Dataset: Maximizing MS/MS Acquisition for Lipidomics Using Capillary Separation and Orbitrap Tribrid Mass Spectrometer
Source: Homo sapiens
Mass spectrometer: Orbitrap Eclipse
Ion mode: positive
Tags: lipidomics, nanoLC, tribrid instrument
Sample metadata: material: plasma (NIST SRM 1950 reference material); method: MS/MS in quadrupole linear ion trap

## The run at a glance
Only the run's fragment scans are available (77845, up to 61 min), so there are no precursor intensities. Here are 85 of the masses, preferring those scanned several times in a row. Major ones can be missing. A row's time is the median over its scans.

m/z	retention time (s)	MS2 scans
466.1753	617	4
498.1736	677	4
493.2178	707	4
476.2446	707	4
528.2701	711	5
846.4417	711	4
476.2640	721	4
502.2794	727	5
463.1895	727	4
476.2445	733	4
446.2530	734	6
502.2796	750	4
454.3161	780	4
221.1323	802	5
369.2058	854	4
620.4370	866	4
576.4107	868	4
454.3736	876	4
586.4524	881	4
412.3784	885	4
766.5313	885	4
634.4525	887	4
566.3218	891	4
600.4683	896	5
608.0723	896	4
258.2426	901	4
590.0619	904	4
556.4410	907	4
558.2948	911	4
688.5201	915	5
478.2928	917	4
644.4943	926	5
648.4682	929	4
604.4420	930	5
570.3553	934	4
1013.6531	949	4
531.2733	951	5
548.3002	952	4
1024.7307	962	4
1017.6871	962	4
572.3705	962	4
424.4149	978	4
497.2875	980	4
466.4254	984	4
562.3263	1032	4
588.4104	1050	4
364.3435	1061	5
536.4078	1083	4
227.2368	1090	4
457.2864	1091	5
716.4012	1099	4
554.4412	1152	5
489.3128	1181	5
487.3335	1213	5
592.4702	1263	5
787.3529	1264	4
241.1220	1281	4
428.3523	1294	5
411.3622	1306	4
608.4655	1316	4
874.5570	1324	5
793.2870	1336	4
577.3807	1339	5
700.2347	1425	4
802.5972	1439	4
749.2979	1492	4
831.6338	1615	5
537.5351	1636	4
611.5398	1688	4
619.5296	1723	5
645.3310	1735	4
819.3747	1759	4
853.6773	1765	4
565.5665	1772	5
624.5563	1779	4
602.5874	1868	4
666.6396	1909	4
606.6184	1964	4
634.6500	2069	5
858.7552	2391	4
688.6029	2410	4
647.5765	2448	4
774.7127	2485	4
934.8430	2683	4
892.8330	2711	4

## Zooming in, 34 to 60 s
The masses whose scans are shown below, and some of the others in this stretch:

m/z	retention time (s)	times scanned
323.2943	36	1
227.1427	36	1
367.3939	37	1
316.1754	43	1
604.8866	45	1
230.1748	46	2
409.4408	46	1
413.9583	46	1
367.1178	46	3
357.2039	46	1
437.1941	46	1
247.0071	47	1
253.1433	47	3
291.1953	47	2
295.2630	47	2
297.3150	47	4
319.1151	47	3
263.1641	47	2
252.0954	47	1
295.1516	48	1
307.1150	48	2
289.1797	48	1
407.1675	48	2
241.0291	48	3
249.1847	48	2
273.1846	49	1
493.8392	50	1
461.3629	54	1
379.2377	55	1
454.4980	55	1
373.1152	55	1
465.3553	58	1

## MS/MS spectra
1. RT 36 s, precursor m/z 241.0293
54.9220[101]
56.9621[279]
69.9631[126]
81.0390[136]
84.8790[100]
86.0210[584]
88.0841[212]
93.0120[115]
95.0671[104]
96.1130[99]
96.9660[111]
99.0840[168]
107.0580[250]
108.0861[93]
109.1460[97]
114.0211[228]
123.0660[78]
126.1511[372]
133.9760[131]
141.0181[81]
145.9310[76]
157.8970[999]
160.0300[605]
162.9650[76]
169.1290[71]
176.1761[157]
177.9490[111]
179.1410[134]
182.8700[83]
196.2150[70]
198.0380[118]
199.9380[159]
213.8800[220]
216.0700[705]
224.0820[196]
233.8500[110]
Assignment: No annotation.

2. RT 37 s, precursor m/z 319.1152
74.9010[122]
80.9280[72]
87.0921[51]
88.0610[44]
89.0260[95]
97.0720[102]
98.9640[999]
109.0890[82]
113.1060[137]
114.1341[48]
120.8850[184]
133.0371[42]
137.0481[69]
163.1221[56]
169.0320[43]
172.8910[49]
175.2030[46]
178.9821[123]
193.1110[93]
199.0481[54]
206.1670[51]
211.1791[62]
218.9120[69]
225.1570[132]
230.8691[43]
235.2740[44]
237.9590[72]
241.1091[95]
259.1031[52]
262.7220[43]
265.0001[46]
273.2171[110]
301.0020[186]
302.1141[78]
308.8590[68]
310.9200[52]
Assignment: Ion formula probably C15H20NaO6+. This ion alone may not settle the call. Much of the strong signal is not assigned to this ion.

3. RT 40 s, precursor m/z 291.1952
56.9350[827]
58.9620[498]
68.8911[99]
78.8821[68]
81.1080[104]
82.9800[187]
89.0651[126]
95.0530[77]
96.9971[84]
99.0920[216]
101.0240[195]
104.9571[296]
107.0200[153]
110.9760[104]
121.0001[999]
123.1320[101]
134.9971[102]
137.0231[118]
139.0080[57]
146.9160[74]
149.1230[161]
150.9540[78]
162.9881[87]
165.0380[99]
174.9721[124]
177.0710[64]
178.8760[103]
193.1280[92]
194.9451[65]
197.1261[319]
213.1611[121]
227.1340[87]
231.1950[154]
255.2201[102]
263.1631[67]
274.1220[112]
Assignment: Ion formula probably C18H27O3+. Much of the strong signal is not assigned to this ion.

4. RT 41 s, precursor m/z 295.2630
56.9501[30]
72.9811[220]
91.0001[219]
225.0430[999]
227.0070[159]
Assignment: Likely siloxane background ion. A better scan would help confirm this. Estimated probability 0.93.

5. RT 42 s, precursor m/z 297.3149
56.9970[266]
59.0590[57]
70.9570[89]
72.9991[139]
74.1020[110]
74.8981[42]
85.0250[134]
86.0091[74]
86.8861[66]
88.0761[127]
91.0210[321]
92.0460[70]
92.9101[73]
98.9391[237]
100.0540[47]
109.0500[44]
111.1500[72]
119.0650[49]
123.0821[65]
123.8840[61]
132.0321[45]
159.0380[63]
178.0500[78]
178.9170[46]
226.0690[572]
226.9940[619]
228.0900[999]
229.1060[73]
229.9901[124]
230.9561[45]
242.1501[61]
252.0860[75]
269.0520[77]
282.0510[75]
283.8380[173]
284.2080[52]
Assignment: No confident match or formula.

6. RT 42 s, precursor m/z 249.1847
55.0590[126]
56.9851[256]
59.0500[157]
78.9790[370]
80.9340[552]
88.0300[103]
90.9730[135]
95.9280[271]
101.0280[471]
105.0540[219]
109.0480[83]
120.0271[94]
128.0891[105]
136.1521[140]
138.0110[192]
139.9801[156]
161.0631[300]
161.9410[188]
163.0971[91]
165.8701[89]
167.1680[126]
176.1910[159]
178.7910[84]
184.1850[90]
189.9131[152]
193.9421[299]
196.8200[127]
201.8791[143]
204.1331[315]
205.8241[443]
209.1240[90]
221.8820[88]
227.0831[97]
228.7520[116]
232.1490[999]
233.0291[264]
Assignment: Not annotated.

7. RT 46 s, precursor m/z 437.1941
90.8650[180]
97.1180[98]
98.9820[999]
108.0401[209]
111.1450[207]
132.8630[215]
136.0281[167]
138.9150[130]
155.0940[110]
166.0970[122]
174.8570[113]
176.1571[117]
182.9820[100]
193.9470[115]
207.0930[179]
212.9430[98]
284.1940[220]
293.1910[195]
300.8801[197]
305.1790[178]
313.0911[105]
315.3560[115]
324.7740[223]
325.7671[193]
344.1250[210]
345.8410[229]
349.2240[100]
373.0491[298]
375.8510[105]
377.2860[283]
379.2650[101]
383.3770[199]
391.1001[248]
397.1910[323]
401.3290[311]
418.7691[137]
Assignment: Unassigned.

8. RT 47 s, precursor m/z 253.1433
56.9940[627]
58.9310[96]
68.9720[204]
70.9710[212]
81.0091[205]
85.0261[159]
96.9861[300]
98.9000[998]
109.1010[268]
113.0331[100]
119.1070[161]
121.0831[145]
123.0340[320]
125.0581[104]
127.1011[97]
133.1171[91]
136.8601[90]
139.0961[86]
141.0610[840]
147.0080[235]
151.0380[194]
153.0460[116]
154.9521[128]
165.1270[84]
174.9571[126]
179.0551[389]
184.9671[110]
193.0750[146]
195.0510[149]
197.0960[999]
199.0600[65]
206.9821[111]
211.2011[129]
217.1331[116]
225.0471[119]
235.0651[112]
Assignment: Ion formula probably C14H21O4+. Much of the strong signal is not assigned to this ion.

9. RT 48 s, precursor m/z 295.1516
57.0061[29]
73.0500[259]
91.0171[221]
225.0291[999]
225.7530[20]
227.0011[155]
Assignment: Ion formula probably C14H24NaO5+. This ion alone may not settle the call. Much of the strong signal is not assigned to this ion.

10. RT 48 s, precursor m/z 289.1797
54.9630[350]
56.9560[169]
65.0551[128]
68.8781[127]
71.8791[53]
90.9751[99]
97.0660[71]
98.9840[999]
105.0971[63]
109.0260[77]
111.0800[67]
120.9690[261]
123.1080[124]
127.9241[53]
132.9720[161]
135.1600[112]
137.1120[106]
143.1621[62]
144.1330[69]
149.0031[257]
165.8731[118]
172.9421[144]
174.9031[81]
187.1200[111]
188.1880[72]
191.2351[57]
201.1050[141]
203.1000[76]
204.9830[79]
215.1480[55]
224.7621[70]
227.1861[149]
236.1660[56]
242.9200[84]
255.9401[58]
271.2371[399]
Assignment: Not annotated.

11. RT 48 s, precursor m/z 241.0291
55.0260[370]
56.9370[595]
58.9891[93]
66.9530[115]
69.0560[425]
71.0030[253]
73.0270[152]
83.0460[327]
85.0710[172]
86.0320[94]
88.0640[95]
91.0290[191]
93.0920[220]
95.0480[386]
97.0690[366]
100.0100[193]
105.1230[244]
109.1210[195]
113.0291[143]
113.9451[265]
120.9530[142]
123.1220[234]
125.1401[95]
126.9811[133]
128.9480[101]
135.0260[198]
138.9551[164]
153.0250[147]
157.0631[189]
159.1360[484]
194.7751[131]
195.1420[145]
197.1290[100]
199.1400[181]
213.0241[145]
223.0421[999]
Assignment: Precursor loses C2H8NO4P to 100.0100.

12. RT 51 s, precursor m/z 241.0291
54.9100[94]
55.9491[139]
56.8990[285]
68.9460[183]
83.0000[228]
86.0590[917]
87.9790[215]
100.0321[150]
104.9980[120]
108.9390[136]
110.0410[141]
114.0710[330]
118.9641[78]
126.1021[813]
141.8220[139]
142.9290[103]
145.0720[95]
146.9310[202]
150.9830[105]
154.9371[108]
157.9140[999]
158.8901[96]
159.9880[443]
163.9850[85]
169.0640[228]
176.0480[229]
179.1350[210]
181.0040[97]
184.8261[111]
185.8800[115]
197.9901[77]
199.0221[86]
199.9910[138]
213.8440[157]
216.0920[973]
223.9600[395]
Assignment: No annotation.

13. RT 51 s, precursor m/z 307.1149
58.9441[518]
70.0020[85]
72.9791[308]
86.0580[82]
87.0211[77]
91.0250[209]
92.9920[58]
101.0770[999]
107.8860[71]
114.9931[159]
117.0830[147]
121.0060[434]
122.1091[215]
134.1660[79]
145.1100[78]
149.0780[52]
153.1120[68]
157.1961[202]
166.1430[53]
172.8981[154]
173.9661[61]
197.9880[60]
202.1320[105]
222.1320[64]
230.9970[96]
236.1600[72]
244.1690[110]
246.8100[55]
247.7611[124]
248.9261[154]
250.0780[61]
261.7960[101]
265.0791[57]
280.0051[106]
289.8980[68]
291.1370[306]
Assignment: Ion formula probably C14H20NaO6+. This ion alone may not settle the call. Much of the strong signal is not assigned to this ion.

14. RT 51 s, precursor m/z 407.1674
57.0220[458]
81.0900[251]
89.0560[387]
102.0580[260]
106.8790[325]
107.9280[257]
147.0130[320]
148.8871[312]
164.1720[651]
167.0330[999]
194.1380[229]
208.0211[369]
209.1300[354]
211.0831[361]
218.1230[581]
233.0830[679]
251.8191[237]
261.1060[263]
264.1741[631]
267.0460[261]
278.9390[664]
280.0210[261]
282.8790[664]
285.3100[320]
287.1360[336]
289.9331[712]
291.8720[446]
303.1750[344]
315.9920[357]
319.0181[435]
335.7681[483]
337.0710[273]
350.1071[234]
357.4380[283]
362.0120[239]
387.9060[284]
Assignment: Ion formula probably C19H28NaO8+. Much of the strong signal is not assigned to this ion.

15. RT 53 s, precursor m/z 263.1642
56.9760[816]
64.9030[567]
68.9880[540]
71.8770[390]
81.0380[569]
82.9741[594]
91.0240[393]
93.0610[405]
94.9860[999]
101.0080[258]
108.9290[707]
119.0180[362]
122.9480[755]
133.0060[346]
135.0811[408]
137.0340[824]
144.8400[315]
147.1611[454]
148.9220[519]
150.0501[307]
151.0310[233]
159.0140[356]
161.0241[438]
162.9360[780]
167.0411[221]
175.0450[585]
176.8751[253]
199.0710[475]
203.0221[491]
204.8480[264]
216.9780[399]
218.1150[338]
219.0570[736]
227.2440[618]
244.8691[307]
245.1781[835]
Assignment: Ion formula probably C16H23O3+. This ion alone may not settle the call. Much of the strong signal is not assigned to this ion.

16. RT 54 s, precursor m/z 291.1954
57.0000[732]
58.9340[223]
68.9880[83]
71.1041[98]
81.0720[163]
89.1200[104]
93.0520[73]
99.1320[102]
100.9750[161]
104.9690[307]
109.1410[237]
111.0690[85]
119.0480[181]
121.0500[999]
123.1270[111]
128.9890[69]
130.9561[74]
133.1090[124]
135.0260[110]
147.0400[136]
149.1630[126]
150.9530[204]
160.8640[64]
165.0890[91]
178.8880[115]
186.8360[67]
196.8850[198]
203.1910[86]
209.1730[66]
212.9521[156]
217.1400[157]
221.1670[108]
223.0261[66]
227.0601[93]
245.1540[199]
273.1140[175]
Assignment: Ion formula probably C18H27O3+. Much of the strong signal is not assigned to this ion.

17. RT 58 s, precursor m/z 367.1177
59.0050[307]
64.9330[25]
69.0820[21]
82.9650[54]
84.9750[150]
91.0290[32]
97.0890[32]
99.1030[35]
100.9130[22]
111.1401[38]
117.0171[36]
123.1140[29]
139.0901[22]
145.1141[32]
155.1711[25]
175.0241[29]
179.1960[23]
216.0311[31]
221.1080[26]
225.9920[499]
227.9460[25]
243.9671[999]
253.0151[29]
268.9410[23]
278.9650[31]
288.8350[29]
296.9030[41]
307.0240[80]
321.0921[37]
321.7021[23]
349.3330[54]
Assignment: Ion formula probably C21H19O6+. Much of the strong signal is not assigned to this ion.

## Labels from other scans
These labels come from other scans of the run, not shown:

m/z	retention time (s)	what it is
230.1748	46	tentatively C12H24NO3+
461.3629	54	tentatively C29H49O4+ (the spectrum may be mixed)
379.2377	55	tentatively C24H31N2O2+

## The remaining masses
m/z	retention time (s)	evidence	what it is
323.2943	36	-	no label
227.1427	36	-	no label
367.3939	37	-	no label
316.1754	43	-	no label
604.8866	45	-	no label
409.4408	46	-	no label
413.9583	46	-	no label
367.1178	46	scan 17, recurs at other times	tentatively C21H19O6+ (the spectrum may be mixed) (perhaps background, or a peak's tail)
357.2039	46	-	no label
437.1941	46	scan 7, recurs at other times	no label (perhaps background, or a peak's tail)
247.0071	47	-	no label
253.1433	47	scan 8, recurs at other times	tentatively C14H21O4+ (the spectrum may be mixed) (perhaps background, or a peak's tail)
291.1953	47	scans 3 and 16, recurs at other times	tentatively C18H27O3+ (the spectrum may be mixed) (perhaps background, or a peak's tail)
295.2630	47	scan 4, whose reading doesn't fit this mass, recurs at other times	no label (perhaps background, or a peak's tail)
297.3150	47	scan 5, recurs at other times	no label (perhaps background, or a peak's tail)
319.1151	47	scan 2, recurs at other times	tentatively C15H20NaO6+ (the spectrum may be mixed) (perhaps background, or a peak's tail)
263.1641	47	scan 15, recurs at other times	tentatively C16H23O3+ (the spectrum may be mixed) (perhaps background, or a peak's tail)
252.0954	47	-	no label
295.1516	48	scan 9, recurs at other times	tentatively C14H24NaO5+ (the spectrum may be mixed) (perhaps background, or a peak's tail)
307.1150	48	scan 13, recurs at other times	tentatively C14H20NaO6+ (the spectrum may be mixed) (perhaps background, or a peak's tail)
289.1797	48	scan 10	no label
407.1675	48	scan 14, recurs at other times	tentatively C19H28NaO8+ (the spectrum may be mixed) (perhaps background, or a peak's tail)
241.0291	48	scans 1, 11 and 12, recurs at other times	no label (perhaps background, or a peak's tail)
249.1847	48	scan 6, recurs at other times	no label (perhaps background, or a peak's tail)
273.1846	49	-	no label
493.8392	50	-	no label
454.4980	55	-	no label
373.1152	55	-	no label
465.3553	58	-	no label